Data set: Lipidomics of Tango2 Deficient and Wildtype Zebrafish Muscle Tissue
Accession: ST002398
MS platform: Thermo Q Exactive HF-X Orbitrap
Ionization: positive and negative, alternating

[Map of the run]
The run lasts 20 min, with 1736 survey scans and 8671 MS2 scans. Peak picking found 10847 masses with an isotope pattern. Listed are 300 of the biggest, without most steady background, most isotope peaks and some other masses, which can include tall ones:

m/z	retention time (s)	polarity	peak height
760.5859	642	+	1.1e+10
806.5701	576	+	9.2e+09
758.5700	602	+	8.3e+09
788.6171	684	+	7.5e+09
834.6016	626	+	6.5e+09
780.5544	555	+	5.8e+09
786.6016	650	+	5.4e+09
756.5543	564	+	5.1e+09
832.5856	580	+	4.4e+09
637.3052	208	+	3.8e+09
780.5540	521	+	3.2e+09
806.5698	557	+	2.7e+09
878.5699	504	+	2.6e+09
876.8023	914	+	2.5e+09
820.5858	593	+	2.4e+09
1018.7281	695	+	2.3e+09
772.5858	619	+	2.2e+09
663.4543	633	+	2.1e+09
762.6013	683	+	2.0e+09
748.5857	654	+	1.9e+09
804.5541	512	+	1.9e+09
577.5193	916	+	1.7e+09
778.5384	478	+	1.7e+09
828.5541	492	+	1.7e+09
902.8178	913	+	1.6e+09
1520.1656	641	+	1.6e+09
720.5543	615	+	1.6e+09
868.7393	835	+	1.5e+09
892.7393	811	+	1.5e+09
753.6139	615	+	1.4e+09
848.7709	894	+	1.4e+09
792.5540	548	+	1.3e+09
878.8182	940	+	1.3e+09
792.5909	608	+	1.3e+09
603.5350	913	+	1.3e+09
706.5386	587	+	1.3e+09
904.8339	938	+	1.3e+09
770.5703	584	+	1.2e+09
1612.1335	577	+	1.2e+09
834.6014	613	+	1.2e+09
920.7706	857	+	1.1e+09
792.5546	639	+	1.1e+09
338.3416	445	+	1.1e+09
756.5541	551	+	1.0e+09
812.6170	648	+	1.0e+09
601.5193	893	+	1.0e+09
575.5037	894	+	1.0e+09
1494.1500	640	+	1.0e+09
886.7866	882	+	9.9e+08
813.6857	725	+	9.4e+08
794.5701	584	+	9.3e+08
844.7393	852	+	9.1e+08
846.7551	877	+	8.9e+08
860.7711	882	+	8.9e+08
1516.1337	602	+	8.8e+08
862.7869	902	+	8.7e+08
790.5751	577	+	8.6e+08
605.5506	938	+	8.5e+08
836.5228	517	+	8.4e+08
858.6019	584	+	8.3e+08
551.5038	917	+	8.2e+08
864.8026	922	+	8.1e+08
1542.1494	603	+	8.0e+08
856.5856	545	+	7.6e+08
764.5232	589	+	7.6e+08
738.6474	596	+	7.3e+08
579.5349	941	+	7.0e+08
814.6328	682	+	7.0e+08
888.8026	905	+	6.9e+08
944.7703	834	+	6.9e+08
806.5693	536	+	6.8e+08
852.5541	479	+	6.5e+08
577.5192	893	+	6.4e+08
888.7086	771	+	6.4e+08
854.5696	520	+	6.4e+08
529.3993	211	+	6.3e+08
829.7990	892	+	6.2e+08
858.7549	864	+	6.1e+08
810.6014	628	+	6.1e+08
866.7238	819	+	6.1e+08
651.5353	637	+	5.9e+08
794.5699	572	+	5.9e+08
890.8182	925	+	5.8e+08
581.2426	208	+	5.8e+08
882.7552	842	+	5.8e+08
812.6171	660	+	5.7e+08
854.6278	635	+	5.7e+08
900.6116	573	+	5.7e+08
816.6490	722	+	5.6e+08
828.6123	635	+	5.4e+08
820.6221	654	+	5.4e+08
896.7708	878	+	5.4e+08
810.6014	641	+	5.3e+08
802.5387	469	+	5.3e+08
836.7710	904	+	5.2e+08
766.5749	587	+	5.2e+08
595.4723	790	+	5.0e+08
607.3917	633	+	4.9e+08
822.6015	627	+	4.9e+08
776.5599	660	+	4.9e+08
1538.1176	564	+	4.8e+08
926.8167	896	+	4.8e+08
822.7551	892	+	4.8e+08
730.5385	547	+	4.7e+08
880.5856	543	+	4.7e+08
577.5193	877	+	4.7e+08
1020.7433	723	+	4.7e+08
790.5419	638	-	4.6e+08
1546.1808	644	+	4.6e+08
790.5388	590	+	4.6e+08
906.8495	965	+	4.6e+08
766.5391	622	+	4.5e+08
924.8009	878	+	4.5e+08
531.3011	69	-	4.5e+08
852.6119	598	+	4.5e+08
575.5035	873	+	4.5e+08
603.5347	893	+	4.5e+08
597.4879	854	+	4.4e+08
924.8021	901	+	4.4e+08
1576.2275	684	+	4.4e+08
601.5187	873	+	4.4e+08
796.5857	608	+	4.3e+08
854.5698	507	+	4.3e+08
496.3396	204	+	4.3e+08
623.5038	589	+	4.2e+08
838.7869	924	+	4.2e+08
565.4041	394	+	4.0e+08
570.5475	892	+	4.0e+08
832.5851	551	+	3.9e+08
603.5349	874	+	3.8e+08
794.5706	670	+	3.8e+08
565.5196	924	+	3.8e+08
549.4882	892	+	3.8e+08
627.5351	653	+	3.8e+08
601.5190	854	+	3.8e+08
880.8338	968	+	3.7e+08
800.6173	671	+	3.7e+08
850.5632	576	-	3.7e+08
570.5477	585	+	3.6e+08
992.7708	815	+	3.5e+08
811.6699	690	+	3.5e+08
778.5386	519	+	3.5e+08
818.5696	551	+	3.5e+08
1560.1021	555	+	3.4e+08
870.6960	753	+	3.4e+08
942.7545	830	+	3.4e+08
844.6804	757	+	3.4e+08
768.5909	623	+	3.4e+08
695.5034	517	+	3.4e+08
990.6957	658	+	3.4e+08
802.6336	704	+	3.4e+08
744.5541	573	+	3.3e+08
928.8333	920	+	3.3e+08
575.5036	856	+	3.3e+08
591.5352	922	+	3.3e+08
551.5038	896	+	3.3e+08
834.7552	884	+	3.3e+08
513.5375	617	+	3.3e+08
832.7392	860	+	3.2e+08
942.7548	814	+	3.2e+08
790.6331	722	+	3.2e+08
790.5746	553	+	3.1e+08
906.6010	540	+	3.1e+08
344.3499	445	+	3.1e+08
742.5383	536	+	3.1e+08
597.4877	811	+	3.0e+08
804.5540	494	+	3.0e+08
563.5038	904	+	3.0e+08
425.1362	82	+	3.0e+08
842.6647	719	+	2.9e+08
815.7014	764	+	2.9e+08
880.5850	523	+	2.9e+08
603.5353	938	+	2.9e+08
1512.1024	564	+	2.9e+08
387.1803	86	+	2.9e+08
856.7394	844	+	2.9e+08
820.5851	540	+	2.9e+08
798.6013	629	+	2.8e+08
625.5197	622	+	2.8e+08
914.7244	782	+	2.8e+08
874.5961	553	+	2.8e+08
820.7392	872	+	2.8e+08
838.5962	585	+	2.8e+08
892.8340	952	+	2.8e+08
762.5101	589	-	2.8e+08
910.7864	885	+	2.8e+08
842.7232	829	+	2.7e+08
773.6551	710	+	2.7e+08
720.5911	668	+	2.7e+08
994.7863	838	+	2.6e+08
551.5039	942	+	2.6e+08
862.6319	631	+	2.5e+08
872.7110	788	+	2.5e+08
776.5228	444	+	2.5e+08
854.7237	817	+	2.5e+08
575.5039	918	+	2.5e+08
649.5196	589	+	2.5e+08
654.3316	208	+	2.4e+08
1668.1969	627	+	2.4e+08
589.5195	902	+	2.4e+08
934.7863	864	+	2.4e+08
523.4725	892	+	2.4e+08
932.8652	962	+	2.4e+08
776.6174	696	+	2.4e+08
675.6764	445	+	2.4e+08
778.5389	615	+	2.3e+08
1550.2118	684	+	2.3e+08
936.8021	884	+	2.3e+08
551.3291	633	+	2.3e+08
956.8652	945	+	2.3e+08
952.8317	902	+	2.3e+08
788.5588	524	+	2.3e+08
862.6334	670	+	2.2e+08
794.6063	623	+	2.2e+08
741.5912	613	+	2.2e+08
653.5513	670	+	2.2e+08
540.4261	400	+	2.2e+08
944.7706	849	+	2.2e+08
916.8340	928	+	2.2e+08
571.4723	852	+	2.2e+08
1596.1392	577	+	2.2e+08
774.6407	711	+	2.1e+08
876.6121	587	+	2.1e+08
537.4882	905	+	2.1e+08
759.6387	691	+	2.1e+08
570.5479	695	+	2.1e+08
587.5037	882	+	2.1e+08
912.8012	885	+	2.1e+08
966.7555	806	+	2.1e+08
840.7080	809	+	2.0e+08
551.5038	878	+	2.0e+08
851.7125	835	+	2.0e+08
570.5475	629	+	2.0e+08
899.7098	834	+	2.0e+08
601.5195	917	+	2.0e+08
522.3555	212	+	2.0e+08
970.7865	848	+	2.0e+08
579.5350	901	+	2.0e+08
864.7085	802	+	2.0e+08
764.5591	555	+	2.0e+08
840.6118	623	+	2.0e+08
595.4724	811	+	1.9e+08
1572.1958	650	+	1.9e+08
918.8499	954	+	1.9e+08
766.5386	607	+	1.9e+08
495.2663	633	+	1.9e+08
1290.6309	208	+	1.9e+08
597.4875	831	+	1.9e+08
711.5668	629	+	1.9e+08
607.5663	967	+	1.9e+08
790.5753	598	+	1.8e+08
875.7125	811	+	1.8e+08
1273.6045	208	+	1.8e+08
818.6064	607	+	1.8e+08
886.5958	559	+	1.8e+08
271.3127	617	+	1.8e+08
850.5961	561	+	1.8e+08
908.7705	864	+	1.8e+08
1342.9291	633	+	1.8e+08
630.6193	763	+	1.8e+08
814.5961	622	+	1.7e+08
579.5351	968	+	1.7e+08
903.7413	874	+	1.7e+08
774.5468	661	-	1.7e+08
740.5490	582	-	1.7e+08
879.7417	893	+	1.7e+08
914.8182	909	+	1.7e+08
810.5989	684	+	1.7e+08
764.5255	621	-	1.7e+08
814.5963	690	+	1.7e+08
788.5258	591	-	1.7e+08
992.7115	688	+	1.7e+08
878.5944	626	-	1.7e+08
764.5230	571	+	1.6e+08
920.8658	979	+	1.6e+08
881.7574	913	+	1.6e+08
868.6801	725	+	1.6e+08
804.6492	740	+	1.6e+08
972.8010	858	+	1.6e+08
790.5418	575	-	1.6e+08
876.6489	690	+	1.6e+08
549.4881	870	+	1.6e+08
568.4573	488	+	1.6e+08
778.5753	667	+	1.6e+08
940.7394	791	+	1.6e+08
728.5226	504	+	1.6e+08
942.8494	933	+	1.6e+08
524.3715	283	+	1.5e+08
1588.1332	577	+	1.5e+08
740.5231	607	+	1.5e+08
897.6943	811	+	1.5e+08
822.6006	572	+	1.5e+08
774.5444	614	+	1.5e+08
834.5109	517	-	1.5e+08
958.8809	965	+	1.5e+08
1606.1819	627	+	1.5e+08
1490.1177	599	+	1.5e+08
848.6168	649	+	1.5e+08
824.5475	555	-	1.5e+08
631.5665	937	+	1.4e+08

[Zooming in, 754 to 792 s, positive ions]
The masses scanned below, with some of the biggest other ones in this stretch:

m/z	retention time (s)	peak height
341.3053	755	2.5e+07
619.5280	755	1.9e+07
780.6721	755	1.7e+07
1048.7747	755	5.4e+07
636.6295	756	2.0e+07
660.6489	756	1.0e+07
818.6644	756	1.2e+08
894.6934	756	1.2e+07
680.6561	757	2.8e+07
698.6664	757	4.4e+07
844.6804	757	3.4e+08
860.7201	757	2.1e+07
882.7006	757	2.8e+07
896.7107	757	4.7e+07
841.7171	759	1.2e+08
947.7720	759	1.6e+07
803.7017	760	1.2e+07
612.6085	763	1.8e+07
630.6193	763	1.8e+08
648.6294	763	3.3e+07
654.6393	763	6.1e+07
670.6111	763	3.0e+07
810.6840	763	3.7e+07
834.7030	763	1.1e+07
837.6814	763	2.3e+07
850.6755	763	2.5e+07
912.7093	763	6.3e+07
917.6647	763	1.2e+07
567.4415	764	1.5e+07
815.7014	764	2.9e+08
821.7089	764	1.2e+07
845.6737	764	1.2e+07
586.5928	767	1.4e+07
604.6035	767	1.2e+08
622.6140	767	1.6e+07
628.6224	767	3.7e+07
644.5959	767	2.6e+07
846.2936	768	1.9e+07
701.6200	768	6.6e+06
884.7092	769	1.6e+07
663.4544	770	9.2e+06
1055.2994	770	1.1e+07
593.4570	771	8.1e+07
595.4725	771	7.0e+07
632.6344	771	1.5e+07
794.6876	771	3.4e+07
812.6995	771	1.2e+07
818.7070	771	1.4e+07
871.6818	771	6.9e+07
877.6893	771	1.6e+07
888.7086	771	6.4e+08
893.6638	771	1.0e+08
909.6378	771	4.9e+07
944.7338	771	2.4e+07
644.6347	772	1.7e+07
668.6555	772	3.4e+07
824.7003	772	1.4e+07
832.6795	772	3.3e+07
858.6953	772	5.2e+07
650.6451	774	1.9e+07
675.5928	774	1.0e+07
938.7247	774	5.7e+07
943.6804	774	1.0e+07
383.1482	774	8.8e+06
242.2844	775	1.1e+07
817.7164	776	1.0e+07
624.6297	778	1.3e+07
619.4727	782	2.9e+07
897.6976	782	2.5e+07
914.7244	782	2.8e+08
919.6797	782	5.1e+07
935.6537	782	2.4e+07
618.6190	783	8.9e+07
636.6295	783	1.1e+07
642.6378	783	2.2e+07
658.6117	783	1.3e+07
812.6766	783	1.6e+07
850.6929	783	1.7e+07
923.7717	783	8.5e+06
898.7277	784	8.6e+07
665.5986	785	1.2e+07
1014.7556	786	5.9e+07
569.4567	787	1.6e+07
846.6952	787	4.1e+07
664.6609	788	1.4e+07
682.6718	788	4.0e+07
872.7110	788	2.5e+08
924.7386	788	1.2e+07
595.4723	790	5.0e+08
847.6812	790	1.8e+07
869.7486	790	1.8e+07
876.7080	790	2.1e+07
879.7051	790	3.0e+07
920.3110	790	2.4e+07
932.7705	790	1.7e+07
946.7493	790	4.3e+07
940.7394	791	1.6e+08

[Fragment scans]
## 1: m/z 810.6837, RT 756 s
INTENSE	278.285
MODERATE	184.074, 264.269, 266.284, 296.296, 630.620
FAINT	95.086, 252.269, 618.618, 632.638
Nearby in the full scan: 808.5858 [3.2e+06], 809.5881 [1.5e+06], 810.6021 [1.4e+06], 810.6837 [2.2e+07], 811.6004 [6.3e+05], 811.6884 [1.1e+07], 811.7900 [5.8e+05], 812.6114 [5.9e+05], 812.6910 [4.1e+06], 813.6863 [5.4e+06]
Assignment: Tentatively the lipid HexCer 42:2;O2 (C48H91NO8, [M+H]+).
Peak assignments:
m/z 264.269 C18H34N+
m/z 266.284 C18H36N+
m/z 278.285 C19H36N+
m/z 296.296 C19H38NO+
m/z 630.620 C42H80NO2+
m/z 632.638 C42H82NO2+

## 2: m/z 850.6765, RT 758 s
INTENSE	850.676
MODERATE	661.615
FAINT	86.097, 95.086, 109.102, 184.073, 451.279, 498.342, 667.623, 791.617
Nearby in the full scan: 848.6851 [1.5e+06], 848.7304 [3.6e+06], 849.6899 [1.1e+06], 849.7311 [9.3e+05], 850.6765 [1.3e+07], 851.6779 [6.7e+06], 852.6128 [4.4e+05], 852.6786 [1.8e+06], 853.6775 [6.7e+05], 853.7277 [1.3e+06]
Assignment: Low-mass fragments fit 109.102 C8H13+, 95.086 C7H11+, 86.097 C5H12N+.

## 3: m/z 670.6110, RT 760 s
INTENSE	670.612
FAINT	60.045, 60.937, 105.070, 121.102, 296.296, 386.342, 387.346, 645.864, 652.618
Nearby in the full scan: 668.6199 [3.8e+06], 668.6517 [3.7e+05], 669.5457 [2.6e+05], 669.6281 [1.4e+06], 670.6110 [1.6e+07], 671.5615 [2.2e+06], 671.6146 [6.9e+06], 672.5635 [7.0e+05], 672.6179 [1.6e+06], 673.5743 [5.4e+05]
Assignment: Composition C42H81NNaO3+; not identified further. Another ion of the same compound would help confirm this.

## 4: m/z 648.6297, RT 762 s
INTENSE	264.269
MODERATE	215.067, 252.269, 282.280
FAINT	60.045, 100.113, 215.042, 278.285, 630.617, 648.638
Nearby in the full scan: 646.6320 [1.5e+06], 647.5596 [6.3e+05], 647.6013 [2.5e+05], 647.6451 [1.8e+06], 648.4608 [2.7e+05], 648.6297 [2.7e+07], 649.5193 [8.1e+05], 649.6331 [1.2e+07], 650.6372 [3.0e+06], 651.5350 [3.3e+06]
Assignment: The fragments point to ceramide: Cer 18:1;O2/24:1, C42H81NO3, [M+H]+.
Peak assignments:
m/z 252.269 C17H34N+
m/z 264.269 C18H34N+
m/z 282.280 C18H36NO+
m/z 648.638 C42H82NO3+ precursor

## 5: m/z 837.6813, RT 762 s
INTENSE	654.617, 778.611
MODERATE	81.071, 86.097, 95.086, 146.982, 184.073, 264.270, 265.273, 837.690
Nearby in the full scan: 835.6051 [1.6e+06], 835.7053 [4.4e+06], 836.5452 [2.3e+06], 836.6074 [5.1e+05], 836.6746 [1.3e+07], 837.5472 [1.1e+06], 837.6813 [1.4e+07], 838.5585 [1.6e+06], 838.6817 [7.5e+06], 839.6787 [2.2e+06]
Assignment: C47H95N2NaO6P+; most likely C47H95N2O6P as [M+Na]+. No structure assigned.
Peak assignments:
m/z 81.071 C6H9+
m/z 86.097 C5H12N+
m/z 95.086 C7H11+
m/z 146.982 C2H5NaO4P+
m/z 264.270 C18H34N+
m/z 654.617 C42H81NNaO2+
m/z 778.611 C44H86NNaO6P+
m/z 837.690 C47H95N2NaO6P+ precursor

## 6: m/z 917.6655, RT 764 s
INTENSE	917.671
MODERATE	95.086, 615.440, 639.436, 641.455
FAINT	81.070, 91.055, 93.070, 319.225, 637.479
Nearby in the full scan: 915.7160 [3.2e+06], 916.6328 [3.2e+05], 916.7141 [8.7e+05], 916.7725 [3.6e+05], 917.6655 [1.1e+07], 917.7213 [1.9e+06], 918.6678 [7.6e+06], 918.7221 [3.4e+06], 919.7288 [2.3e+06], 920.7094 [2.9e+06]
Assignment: Tentative composition C59H90NaO6+.
Peak assignments:
m/z 81.070 C6H9+
m/z 91.055 C7H7+
m/z 93.070 C7H9+
m/z 95.086 C7H11+
m/z 319.225 C18H32NaO3+
m/z 615.440 C39H60NaO4+
m/z 641.455 C41H62NaO4+
m/z 917.671 C59H90NaO6+ precursor

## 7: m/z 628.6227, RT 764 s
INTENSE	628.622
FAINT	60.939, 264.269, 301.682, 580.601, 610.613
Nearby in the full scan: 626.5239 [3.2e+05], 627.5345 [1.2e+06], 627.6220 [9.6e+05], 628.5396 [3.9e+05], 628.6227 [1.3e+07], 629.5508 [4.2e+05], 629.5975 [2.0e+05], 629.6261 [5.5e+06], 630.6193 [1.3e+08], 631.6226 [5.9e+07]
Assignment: Reads as inorganic or metal-containing ion.

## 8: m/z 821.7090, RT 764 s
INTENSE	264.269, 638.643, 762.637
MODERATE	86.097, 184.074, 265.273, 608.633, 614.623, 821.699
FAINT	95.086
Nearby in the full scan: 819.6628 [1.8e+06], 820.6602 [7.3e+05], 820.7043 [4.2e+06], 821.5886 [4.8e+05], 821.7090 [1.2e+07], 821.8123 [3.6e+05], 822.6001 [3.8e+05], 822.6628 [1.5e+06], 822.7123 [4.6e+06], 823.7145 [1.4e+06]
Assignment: Mass differences fit C3H9N to 762.637. Low-mass fragments fit 86.097 C5H12N+.

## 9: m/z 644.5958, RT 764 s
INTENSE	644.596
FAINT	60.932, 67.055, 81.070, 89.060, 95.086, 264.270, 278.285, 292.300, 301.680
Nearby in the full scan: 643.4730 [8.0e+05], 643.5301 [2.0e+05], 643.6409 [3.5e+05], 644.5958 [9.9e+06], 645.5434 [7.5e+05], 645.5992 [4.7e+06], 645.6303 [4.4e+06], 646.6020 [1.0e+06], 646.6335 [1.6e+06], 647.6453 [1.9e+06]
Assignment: Tentatively the lipid Cer 40:1;O2 (C40H79NO3, [M+Na]+). Another ion of the same compound would help confirm this.
Peak assignments:
m/z 67.055 C5H7+
m/z 81.070 C6H9+
m/z 95.086 C7H11+
m/z 264.270 C18H34N+
m/z 278.285 C19H36N+
m/z 292.300 C20H38N+
m/z 644.596 C40H79NNaO3+ precursor

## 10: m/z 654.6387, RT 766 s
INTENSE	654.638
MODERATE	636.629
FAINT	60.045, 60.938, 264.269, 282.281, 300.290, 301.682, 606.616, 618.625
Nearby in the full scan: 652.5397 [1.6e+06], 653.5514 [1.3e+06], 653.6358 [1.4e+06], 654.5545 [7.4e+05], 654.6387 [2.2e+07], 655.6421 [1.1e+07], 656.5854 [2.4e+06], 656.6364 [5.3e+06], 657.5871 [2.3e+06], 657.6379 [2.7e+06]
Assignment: C41H84NO4+; most likely C41H83NO4 as [M+H]+. No structure assigned. This scan alone may not settle the call.
Peak assignments:
m/z 60.045 C2H6NO+
m/z 264.269 C18H34N+
m/z 282.281 C18H36NO+
m/z 300.290 C18H38NO2+
m/z 636.629 C41H82NO3+
m/z 654.638 C41H84NO4+ precursor

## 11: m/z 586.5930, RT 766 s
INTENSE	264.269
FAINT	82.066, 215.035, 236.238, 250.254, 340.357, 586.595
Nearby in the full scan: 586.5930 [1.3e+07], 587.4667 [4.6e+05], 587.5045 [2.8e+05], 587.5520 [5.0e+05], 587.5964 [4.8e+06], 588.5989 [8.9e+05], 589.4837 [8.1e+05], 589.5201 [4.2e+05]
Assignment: C40H76NO+; most likely C40H79NO3 as [M+H-2H2O]+. No structure assigned. Likely class: Sphingolipids.
Peak assignments:
m/z 264.269 C18H34N+
m/z 586.595 C40H76NO+ precursor

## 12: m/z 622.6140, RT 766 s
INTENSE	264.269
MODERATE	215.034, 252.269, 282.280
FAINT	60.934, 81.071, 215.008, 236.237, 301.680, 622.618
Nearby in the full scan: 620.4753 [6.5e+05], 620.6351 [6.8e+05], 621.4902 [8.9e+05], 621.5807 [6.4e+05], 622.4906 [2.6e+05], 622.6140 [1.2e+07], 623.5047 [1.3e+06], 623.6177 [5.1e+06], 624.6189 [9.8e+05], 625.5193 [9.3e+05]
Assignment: Comes out with scan 9, and together they fit one molecule, C40H79NO3, as [M+Na]+ there and [M+H]+ here. ceramide; Cer 18:1;O2/22:0; C40H79NO3; [M+H]+.
Peak assignments:
m/z 252.269 C17H34N+
m/z 264.269 C18H34N+
m/z 282.280 C18H36NO+
m/z 622.618 C40H80NO3+ precursor

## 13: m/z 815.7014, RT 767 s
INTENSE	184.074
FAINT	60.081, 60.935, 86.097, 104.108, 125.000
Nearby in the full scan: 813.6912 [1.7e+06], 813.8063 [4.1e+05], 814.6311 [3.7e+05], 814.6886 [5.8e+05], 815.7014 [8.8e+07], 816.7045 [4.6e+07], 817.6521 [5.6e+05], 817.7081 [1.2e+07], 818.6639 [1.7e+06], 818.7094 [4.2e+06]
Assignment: Elutes with scan 5, and the two masses fit one molecule, C47H95N2O6P, as [M+Na]+ there and [M+H]+ here. SM 42:1;O2, C47H95N2O6P, [M+H]+; sphingomyelin by its class-specific fragments.
Peak assignments:
m/z 86.097 C5H12N+
m/z 184.074 C5H15NO4P+

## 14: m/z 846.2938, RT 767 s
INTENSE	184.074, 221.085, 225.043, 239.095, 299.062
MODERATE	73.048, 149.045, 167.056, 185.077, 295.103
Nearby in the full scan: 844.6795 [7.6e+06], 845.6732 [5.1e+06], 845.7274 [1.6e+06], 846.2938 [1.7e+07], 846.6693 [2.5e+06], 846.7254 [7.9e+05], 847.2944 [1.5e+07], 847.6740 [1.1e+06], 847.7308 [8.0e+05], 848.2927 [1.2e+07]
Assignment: Reads as siloxane background ion.

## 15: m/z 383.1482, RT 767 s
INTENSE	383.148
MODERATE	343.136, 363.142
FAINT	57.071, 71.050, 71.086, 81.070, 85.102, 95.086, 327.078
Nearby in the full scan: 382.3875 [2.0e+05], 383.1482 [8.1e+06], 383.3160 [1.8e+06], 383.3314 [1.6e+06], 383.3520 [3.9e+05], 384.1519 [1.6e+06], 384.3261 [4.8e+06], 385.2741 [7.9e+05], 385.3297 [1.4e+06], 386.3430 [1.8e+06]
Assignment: Mass differences fit HF to 363.142. Low-mass fragments fit 95.086 C7H11+, 85.102 C6H13+, 81.070 C6H9+, 71.086 C5H11+, 71.050 C4H7O+, 57.071 C4H9+.

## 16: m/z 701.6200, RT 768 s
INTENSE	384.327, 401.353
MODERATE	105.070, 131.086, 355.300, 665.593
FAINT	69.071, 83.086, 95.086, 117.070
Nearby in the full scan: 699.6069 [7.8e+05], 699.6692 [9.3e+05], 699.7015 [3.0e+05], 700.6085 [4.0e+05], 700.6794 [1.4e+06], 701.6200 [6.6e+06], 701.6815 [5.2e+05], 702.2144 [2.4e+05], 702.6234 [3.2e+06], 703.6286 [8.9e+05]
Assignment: Tentative composition C44H81N2O4+.
Peak assignments:
m/z 69.071 C5H9+
m/z 83.086 C6H11+
m/z 95.086 C7H11+
m/z 105.070 C8H9+
m/z 117.070 C9H9+
m/z 131.086 C10H11+
m/z 355.300 C25H39O+
m/z 384.327 C26H42NO+
m/z 401.353 C26H45N2O+
Candidates for C44H80N2O4 [M+H]+, with the chance of each:
CCCCCCC(O)CCCCCCCCCCC(=O)NCc1cccc(CNC(=O)CCCCCCCCCCC(O)CCCCCC)c1 (32%)
none of these (68%)

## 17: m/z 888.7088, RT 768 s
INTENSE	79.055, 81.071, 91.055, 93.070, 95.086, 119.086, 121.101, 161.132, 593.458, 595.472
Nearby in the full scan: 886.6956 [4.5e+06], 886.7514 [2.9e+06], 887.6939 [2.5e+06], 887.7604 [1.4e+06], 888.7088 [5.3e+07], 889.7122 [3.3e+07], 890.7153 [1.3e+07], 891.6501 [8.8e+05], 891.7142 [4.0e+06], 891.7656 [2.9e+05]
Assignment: [M+NH4]+ of TG 54:10, C57H90O6 (rule-based lipid annotation).
Peak assignments:
m/z 79.055 C6H7+
m/z 81.071 C6H9+
m/z 91.055 C7H7+
m/z 93.070 C7H9+
m/z 95.086 C7H11+
m/z 119.086 C9H11+
m/z 121.101 C9H13+
m/z 161.132 C12H17+
m/z 593.458 C39H61O4+
m/z 595.472 C39H63O4+

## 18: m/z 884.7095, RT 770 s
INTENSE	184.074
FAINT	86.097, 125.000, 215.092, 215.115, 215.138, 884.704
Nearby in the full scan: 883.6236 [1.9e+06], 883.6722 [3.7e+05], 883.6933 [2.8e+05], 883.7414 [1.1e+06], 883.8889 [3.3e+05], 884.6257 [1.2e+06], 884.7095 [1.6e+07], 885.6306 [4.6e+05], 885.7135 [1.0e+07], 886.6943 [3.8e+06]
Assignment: Tentative composition C51H99NO8P+. Likely class: Glycerophospholipids.
Peak assignments:
m/z 86.097 C5H12N+
m/z 184.074 C5H15NO4P+
m/z 884.704 C51H99NO8P+ precursor

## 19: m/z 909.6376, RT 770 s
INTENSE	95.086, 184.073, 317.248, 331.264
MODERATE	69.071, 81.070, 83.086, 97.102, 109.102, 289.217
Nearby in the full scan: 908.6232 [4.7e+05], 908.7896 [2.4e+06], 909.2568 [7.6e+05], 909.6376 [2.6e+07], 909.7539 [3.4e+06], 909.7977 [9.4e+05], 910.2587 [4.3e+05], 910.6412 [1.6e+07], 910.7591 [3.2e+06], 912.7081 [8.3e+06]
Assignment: Comes out with scan 17, and together they fit one molecule, C57H90O6, as [M+NH4]+ there and [M+K]+ here. Without that clue: Low-mass fragments fit 109.102 C8H13+, 97.102 C7H13+, 95.086 C7H11+, 83.086 C6H11+, 81.070 C6H9+, 69.071 C5H9+.

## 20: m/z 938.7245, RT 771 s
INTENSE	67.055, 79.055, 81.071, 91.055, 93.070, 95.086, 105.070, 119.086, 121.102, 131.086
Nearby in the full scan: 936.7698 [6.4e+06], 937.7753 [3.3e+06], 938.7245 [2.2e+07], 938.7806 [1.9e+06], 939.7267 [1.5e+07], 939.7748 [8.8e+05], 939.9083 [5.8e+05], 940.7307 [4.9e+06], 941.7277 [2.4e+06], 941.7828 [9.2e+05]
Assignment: C61H96NO6+; most likely C61H92O6 as [M+NH4]+. No structure assigned. Likely class: Glycerolipids.
Peak assignments:
m/z 67.055 C5H7+
m/z 79.055 C6H7+
m/z 81.071 C6H9+
m/z 91.055 C7H7+
m/z 93.070 C7H9+
m/z 95.086 C7H11+
m/z 105.070 C8H9+
m/z 119.086 C9H11+
m/z 121.102 C9H13+
m/z 131.086 C10H11+

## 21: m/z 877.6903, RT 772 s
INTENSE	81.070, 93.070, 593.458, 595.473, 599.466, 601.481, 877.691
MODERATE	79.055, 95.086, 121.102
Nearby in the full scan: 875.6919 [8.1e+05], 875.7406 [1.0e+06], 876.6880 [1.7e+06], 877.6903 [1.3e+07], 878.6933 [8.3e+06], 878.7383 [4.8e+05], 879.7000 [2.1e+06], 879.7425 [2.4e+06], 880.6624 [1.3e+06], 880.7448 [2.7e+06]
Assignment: Low-mass fragments fit 121.102 C9H13+, 95.086 C7H11+, 93.070 C7H9+, 81.070 C6H9+, 79.055 C6H7+.

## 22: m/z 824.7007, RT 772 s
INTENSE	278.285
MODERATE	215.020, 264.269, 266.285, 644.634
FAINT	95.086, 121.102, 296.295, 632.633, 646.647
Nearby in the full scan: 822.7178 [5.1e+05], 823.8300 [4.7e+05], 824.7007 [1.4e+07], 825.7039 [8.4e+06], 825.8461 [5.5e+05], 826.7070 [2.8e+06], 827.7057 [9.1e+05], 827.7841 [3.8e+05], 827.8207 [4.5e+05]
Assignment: Probably HexCer 43:2;O2, C49H93NO8, as [M+H]+.
Peak assignments:
m/z 95.086 C7H11+
m/z 215.020 C8H7O7+
m/z 264.269 C18H34N+
m/z 266.285 C18H36N+
m/z 278.285 C19H36N+
m/z 296.295 C19H38NO+
m/z 644.634 C43H82NO2+

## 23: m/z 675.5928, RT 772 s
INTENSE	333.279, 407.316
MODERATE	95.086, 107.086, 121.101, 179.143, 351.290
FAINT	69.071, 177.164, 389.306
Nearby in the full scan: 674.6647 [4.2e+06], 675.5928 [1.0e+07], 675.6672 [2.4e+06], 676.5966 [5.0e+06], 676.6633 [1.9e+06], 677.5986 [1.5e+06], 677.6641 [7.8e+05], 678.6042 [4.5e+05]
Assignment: Tentative composition C43H79O5+.
Peak assignments:
m/z 69.071 C5H9+
m/z 95.086 C7H11+
m/z 107.086 C8H11+
m/z 121.101 C9H13+
m/z 177.164 C13H21+
m/z 179.143 C12H19O+
m/z 333.279 C22H37O2+
m/z 351.290 C22H39O3+
m/z 389.306 C25H41O3+
m/z 407.316 C25H43O4+

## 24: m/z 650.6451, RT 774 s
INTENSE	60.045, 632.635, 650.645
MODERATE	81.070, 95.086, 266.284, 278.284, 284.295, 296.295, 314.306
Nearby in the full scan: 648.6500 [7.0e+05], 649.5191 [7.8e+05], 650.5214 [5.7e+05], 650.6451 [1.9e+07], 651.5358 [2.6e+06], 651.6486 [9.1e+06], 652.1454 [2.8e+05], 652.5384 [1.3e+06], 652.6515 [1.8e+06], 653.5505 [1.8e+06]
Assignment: C42H84NO3+; most likely C42H83NO3 as [M+H]+. No structure assigned.
Peak assignments:
m/z 60.045 C2H6NO+
m/z 81.070 C6H9+
m/z 95.086 C7H11+
m/z 266.284 C18H36N+
m/z 278.284 C19H36N+
m/z 284.295 C18H38NO+
m/z 296.295 C19H38NO+
m/z 314.306 C19H40NO2+
m/z 632.635 C42H82NO2+
m/z 650.645 C42H84NO3+ precursor

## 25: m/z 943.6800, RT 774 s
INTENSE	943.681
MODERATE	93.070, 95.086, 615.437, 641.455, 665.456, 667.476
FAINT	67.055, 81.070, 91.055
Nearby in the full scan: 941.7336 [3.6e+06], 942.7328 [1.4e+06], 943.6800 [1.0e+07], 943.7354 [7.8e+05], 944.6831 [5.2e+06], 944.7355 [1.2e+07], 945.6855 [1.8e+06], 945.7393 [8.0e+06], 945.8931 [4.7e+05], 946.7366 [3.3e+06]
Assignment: Elutes with scan 20, and together they fit one molecule, C61H92O6, as [M+NH4]+ there and [M+Na]+ here. Without that clue: Low-mass fragments fit 95.086 C7H11+, 93.070 C7H9+, 91.055 C7H7+, 81.070 C6H9+, 67.055 C5H7+.

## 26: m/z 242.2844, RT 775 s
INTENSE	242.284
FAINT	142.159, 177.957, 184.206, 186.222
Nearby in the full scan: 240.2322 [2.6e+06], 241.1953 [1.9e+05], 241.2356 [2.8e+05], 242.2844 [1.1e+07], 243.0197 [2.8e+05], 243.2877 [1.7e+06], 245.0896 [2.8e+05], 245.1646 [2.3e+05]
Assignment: Likely Tetrabutylammonium, CCCC[N+](CCCC)(CCCC)CCCC or a close isomer (C16H36N, [M]+). Likely class: Organonitrogen compounds.
Peak assignments:
m/z 142.159 C9H20N+
m/z 184.206 C12H26N+
m/z 186.222 C12H28N+
m/z 242.284 C16H36N+ precursor
Candidates for C16H36N [M]+, with the chance of each:
Tetrabutylammonium, CCCC[N+](CCCC)(CCCC)CCCC (48%)
none of these (52%)

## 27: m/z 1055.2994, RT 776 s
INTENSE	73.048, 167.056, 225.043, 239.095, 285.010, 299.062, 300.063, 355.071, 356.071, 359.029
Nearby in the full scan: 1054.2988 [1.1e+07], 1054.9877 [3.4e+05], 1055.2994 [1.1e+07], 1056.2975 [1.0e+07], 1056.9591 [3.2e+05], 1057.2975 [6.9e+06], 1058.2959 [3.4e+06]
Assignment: No confident match or formula.

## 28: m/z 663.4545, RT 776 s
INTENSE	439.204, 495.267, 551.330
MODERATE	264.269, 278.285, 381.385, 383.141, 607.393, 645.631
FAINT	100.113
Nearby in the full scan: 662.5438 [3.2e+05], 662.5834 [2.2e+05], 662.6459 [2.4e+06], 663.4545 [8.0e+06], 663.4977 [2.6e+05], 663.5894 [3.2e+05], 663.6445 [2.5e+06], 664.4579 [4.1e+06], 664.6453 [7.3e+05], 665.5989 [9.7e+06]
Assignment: Likely Tris(2,4-di-tert-butylphenyl)phosphate, CC(C)(C)c1ccc(OP(=O)(Oc2ccc(C(C)(C)C)cc2C(C)(C)C)Oc2ccc(C(C)(C)C)cc2C(C)(C)C)c(C(C)(C)C)c1 or a close isomer (C42H63O4P, [M+H]+). Likely class: Organic phosphoric acids and derivatives.
Peak assignments:
m/z 383.141 C22H24O4P+
m/z 439.204 C26H32O4P+
m/z 495.267 C30H40O4P+
m/z 551.330 C34H48O4P+
m/z 607.393 C38H56O4P+
Candidates for C42H63O4P [M+H]+, with the chance of each:
Tris(2,4-di-tert-butylphenyl)phosphate, CC(C)(C)c1ccc(OP(=O)(Oc2ccc(C(C)(C)C)cc2C(C)(C)C)Oc2ccc(C(C)(C)C)cc2C(C)(C)C)c(C(C)(C)C)c1 (41%)
tris(3,5-ditert-butylphenyl) phosphate, CC(C)(C)c1cc(OP(=O)(Oc2cc(C(C)(C)C)cc(C(C)(C)C)c2)Oc2cc(C(C)(C)C)cc(C(C)(C)C)c2)cc(C(C)(C)C)c1 (3%)
none of these (56%)

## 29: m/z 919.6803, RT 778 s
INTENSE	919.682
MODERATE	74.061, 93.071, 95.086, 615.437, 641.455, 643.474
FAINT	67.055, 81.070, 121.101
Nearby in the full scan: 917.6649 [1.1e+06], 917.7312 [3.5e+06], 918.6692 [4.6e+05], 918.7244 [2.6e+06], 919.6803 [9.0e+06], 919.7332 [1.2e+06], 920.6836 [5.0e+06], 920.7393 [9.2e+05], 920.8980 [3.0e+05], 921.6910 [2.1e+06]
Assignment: Composition C59H92NaO6+; not identified further. Another ion of the same compound would help confirm this.
Peak assignments:
m/z 67.055 C5H7+
m/z 81.070 C6H9+
m/z 93.071 C7H9+
m/z 95.086 C7H11+
m/z 121.101 C9H13+
m/z 641.455 C41H62NaO4+
m/z 919.682 C59H92NaO6+ precursor

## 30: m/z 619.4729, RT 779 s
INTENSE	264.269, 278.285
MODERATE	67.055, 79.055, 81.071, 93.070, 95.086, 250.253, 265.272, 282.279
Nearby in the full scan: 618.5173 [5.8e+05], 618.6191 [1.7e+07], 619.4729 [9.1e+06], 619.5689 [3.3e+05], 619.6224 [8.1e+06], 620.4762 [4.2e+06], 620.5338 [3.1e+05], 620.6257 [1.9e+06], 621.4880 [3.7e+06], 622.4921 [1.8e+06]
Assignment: Low-mass fragments fit 95.086 C7H11+, 93.070 C7H9+, 81.071 C6H9+, 79.055 C6H7+, 67.055 C5H7+.

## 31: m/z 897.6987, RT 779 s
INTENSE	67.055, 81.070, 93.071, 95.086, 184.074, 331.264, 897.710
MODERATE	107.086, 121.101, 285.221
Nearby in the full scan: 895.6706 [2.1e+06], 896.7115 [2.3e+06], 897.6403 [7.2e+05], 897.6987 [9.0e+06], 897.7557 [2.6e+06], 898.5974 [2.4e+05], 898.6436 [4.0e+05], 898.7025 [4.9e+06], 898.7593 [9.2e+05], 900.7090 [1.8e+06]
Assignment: Comes out with scan 29, and together they fit one molecule, C59H92O6, as [M+Na]+ there and [M+H]+ here. From this scan alone: Low-mass fragments fit 121.101 C9H13+, 107.086 C8H11+, 95.086 C7H11+, 93.071 C7H9+, 81.070 C6H9+, 67.055 C5H7+.

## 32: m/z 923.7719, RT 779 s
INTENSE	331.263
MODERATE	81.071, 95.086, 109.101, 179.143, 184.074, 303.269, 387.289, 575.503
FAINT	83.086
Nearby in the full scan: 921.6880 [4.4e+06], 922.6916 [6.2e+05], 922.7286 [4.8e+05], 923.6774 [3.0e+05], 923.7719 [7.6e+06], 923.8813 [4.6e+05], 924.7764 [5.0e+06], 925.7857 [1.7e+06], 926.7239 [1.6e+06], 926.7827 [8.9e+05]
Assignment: Low-mass fragments fit 109.101 C8H13+, 95.086 C7H11+, 83.086 C6H11+, 81.071 C6H9+.

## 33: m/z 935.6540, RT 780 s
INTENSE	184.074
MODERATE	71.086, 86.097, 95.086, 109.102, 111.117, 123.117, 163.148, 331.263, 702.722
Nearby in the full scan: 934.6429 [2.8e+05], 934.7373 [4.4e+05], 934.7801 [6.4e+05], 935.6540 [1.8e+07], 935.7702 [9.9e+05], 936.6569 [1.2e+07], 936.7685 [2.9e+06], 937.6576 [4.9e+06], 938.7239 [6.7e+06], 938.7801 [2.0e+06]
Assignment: Elutes with scan 29, and the two masses fit one molecule, C59H92O6, as [M+Na]+ there and [M+K]+ here. From this scan alone: Low-mass fragments fit 163.148 C12H19+, 123.117 C9H15+, 111.117 C8H15+, 109.102 C8H13+, 95.086 C7H11+, 86.097 C5H12N+, 71.086 C5H11+.

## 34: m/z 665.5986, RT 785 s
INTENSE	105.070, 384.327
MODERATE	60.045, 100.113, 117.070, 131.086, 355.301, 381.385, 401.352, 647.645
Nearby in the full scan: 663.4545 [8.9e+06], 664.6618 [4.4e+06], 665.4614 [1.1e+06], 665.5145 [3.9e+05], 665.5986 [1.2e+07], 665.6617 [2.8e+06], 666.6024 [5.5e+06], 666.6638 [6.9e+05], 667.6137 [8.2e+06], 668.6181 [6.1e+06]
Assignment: Tentative composition C44H77N2O2+.
Peak assignments:
m/z 60.045 C2H6NO+
m/z 100.113 C6H14N+
m/z 105.070 C8H9+
m/z 117.070 C9H9+
m/z 131.086 C10H11+
m/z 355.301 C25H39O+
m/z 381.385 C24H49N2O+
m/z 384.327 C26H42NO+
m/z 401.352 C26H45N2O+
Candidates for C44H76N2O2 [M+H]+, with the chance of each:
CCCCCCCCC=CCCCCCCCC(=O)NCc1cccc(CNC(=O)CCCCCCCC=CCCCCCCCC)c1 (8%)
CCCCCCCCC=CCCCCCCCC(=O)NCc1ccc(CNC(=O)CCCCCCCC=CCCCCCCCC)cc1 (5%)
none of these (87%)

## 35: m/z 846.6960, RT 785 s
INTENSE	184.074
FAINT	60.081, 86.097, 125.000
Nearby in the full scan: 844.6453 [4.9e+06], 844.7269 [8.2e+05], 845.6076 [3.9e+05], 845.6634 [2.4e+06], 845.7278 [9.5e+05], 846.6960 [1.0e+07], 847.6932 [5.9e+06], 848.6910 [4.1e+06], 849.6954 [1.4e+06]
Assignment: C48H97NO8P+; most likely C48H96NO8P as [M+H]+. No structure assigned.
Peak assignments:
m/z 86.097 C5H12N+
m/z 184.074 C5H15NO4P+

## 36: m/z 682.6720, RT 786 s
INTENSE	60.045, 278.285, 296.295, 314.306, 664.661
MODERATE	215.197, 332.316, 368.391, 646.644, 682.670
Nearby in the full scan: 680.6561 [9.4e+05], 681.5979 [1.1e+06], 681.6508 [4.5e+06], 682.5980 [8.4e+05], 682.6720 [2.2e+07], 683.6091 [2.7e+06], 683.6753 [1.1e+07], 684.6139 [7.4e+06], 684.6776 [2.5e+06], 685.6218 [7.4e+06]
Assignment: Tentatively the lipid Cer 43:0;O3 (C43H87NO4, [M+H]+).
Peak assignments:
m/z 60.045 C2H6NO+
m/z 278.285 C19H36N+
m/z 296.295 C19H38NO+
m/z 314.306 C19H40NO2+
m/z 332.316 C19H42NO3+
m/z 368.391 C24H50NO+
m/z 664.661 C43H86NO3+
m/z 682.670 C43H88NO4+ precursor

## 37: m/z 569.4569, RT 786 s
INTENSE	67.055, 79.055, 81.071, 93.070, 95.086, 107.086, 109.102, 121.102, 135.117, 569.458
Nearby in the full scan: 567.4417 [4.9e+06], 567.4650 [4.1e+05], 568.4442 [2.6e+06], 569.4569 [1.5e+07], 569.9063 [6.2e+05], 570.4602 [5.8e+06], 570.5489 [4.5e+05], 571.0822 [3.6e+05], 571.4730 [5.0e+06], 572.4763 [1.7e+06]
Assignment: Tentative composition C37H61O4+.
Peak assignments:
m/z 67.055 C5H7+
m/z 79.055 C6H7+
m/z 81.071 C6H9+
m/z 93.070 C7H9+
m/z 95.086 C7H11+
m/z 107.086 C8H11+
m/z 109.102 C8H13+
m/z 121.102 C9H13+
m/z 135.117 C10H15+
m/z 569.458 C37H61O4+ precursor

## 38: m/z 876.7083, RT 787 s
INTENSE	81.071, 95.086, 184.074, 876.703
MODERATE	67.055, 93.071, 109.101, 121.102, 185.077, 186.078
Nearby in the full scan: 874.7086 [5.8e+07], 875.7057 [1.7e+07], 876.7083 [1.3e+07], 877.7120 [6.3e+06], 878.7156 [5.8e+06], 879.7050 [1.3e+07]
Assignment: Formula only (level 4): ion C56H94NO6+; adduct uncertain.
Peak assignments:
m/z 67.055 C5H7+
m/z 81.071 C6H9+
m/z 93.071 C7H9+
m/z 95.086 C7H11+
m/z 109.101 C8H13+
m/z 121.102 C9H13+
m/z 876.703 C56H94NO6+ precursor

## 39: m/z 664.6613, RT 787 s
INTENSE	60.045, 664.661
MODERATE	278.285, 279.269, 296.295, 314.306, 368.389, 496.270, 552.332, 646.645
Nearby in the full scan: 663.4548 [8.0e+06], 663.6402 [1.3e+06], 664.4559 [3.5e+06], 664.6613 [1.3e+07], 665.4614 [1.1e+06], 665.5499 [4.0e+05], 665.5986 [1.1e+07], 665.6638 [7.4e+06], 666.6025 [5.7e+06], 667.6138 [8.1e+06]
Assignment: Appears at about the same time as scan 36, and the two masses fit one molecule, C43H87NO4, as [M+H]+ there and [M+H-H2O]+ here. Going by this scan only: [M+H]+ of Cer 43:1;O2, C43H85NO3.
Peak assignments:
m/z 60.045 C2H6NO+
m/z 278.285 C19H36N+
m/z 279.269 C19H35O+
m/z 296.295 C19H38NO+
m/z 314.306 C19H40NO2+
m/z 368.389 C24H50NO+
m/z 664.661 C43H86NO3+ precursor

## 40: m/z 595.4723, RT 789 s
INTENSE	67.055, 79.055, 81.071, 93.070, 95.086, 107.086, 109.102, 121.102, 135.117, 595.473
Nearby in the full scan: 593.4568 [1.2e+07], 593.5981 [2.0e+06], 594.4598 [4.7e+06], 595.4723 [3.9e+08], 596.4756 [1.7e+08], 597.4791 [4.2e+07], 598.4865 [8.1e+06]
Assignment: Composition C39H63O4+; not identified further. Likely class: Glycerolipids.
Peak assignments:
m/z 67.055 C5H7+
m/z 79.055 C6H7+
m/z 81.071 C6H9+
m/z 93.070 C7H9+
m/z 95.086 C7H11+
m/z 107.086 C8H11+
m/z 109.102 C8H13+
m/z 121.102 C9H13+
m/z 135.117 C10H15+
m/z 595.473 C39H63O4+ precursor

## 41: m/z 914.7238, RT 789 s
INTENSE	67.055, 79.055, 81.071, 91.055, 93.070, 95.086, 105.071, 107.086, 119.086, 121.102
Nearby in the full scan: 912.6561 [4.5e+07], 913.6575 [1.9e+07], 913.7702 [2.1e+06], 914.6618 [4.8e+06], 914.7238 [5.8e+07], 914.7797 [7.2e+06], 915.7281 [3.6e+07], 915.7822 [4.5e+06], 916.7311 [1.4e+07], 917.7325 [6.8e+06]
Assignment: Elutes with scan 29, and the two masses fit one molecule, C59H92O6, as [M+Na]+ there and [M+NH4]+ here. That would make the ion C59H96NO6+.
Peak assignments:
m/z 67.055 C5H7+
m/z 79.055 C6H7+
m/z 81.071 C6H9+
m/z 91.055 C7H7+
m/z 93.070 C7H9+
m/z 95.086 C7H11+
m/z 105.071 C8H9+
m/z 107.086 C8H11+
m/z 119.086 C9H11+
m/z 121.102 C9H13+

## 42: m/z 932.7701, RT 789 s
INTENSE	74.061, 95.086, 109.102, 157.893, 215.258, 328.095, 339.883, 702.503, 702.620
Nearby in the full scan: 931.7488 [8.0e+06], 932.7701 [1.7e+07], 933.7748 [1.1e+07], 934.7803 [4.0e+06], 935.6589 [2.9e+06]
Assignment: Tentative composition C60H102NO6+.
Peak assignments:
m/z 95.086 C7H11+
m/z 109.102 C8H13+
m/z 328.095 C18H16O6+•
m/z 702.620 C48H80NO2+

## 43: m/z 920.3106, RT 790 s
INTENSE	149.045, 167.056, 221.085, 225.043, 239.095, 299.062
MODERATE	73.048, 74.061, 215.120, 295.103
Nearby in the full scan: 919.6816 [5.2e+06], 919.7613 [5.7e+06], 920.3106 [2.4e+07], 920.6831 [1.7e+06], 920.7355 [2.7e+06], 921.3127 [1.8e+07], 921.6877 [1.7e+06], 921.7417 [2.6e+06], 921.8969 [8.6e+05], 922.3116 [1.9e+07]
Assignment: Low-mass fragments fit 149.045 C5H9O5+, 74.061 C3H8NO+.

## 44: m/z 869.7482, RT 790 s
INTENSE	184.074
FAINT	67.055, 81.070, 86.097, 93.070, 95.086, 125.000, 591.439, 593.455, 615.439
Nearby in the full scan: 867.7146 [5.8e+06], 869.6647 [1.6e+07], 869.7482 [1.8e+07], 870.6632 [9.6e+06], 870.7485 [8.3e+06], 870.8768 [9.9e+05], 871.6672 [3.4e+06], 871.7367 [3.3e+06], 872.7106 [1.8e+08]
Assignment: Fragments are those of a sphingomyelin. Mass fits SM 46:2;O2, C51H101N2O6P, as [M+H]+.
Peak assignments:
m/z 86.097 C5H12N+
m/z 184.074 C5H15NO4P+

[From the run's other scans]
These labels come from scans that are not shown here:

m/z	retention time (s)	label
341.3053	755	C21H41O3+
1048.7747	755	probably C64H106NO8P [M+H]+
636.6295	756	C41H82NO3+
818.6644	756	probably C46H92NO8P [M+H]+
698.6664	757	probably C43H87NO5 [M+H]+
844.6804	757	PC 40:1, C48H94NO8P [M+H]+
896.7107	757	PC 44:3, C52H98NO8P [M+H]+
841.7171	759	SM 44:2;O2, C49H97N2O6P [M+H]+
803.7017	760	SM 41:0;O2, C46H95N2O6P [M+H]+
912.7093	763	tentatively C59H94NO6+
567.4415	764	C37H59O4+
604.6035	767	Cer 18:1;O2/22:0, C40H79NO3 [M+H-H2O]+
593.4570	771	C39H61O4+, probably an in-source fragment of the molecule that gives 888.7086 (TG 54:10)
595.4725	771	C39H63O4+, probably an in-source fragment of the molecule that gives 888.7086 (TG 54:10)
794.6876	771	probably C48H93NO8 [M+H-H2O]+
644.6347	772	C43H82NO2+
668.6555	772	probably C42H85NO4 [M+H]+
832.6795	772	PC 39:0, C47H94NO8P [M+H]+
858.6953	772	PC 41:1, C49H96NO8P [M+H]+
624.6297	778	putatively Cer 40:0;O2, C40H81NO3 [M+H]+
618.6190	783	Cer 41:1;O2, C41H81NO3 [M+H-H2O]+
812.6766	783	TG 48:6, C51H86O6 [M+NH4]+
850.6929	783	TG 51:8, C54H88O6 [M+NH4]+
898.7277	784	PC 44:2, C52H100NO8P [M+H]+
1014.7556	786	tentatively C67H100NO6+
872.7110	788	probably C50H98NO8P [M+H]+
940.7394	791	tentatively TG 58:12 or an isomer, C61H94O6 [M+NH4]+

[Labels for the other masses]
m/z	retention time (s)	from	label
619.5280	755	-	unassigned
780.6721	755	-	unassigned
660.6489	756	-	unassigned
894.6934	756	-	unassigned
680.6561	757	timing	probably [M+H-H2O]+ of the molecule that gives 698.6664 (C43H87NO5)
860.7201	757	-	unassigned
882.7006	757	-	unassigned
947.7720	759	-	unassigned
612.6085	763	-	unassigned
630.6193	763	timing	probably [M+H-H2O]+ of the molecule that gives 648.6294 (Cer 18:1;O2/24:1)
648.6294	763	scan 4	Cer 18:1;O2/24:1, C42H81NO3 [M+H]+
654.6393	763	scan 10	probably C41H83NO4 [M+H]+
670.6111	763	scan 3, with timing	probably [M+Na]+ of the molecule that gives 648.6294 (Cer 18:1;O2/24:1)
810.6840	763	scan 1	tentatively HexCer 42:2;O2, C48H91NO8 [M+H]+
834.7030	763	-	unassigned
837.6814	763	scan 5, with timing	probably [M+Na]+ of the molecule that gives 815.7014 (SM 42:1;O2)
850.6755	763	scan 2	unassigned
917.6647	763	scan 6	tentatively C59H90NaO6+
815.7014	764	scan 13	SM 42:1;O2, C47H95N2O6P [M+H]+
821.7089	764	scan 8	unassigned
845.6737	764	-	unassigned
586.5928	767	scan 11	probably C40H79NO3 [M+H-2H2O]+
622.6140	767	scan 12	Cer 18:1;O2/22:0, C40H79NO3 [M+H]+
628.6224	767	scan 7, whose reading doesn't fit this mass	unassigned
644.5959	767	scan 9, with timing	probably [M+Na]+ of the molecule that gives 622.6140 (Cer 18:1;O2/22:0)
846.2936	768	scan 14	probably a siloxane background ion
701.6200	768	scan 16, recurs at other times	tentatively C44H81N2O4+ (perhaps background, or a peak's tail)
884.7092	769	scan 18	tentatively C51H99NO8P+
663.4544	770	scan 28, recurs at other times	likely Tris(2,4-di-tert-butylphenyl)phosphate or an isomer, C42H63O4P [M+H]+, usually a lab contaminant (perhaps background, or a peak's tail)
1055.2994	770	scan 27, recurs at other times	unassigned (perhaps background, or a peak's tail)
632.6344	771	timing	probably [M+H-2H2O]+ of the molecule that gives 668.6555 (C42H85NO4)
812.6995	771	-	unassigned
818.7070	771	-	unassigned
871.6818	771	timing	probably [M+H]+ of the molecule that gives 888.7086 (TG 54:10)
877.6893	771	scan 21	unassigned
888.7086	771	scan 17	TG 54:10, C57H90O6 [M+NH4]+
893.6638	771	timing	probably [M+Na]+ of the molecule that gives 888.7086 (TG 54:10)
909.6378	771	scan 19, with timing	probably [M+K]+ of the molecule that gives 888.7086 (TG 54:10)
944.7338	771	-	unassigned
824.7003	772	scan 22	likely HexCer 43:2;O2, C49H93NO8 [M+H]+
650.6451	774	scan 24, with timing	probably [M+H-H2O]+ of the molecule that gives 668.6555 (C42H85NO4)
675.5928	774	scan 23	tentatively C43H79O5+
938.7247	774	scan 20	probably C61H92O6 [M+NH4]+
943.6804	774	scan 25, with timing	probably [M+Na]+ of the molecule that gives 938.7247 (C61H92O6)
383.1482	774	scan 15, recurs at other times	unassigned (perhaps background, or a peak's tail)
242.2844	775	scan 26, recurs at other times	likely Tetrabutylammonium or an isomer, C16H36N [M]+, usually a lab contaminant (perhaps background, or a peak's tail)
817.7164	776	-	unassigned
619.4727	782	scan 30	unassigned
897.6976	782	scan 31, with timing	probably [M+H]+ of the molecule that gives 914.7244 (tentatively C59H92O6)
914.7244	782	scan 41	tentatively C59H96NO6+, which with 897.6976, 919.6797 and 935.6537 fits [M+NH4]+ of C59H92O6
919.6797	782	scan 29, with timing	probably [M+Na]+ of the molecule that gives 914.7244 (tentatively C59H92O6)
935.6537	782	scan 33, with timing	probably [M+K]+ of the molecule that gives 914.7244 (tentatively C59H92O6)
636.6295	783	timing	probably [M+H]+ of the molecule that gives 618.6190 (Cer 41:1;O2)
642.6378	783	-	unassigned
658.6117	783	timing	probably [M+Na]+ of the molecule that gives 618.6190 (Cer 41:1;O2)
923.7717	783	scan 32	unassigned
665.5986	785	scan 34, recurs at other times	tentatively C44H77N2O2+ (perhaps background, or a peak's tail)
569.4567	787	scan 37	tentatively C37H61O4+
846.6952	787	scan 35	probably C48H96NO8P [M+H]+
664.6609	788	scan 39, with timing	Cer 43:1;O2, C43H85NO3 [M+H]+, though it may just be [M+H-H2O]+ of the molecule that gives 682.6718 (tentatively Cer 43:0;O3)
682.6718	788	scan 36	tentatively Cer 43:0;O3, C43H87NO4 [M+H]+
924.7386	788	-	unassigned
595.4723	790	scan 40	C39H63O4+
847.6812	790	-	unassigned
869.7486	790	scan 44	SM 46:2;O2, C51H101N2O6P [M+H]+
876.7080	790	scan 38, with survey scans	probably an isotope peak of 873.6990, and not the ion that its scan alone suggests
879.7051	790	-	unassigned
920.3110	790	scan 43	unassigned
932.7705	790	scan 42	tentatively C60H102NO6+
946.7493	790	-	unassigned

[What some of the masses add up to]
- At 757 s, 2 masses probably come from one molecule, C43H87NO5: 698.6664 [M+H]+ and 680.6561 [M+H-H2O]+.
- At 763 s, 3 masses probably come from one molecule, Cer 18:1;O2/24:1 (C42H81NO3): 648.6294 [M+H]+, 670.6111 [M+Na]+ and 630.6193 [M+H-H2O]+.
- At 764 s, 2 masses probably come from one molecule, SM 42:1;O2 (C47H95N2O6P): 815.7014 [M+H]+ and 837.6814 [M+Na]+.
- At 767 s, 2 masses probably come from one molecule, Cer 18:1;O2/22:0 (C40H79NO3): 622.6140 [M+H]+ and 644.5959 [M+Na]+.
- At 771 s, 6 masses probably come from one molecule, TG 54:10 (C57H90O6): 888.7086 [M+NH4]+, 871.6818 [M+H]+, 893.6638 [M+Na]+, 909.6378 [M+K]+, 593.4570 fragment and 595.4725 fragment.
- At 772 s, 3 masses probably come from one molecule, C42H85NO4: 668.6555 [M+H]+, 650.6451 [M+H-H2O]+ and 632.6344 [M+H-2H2O]+.
- At 774 s, 2 masses probably come from one molecule, C61H92O6: 938.7247 [M+NH4]+ and 943.6804 [M+Na]+.
- At 782 s, 4 masses probably come from one molecule, C59H92O6: 914.7244 [M+NH4]+, 897.6976 [M+H]+, 919.6797 [M+Na]+ and 935.6537 [M+K]+.
- At 783 s, 3 masses probably come from one molecule, Cer 41:1;O2 (C41H81NO3): 618.6190 [M+H-H2O]+, 636.6295 [M+H]+ and 658.6117 [M+Na]+.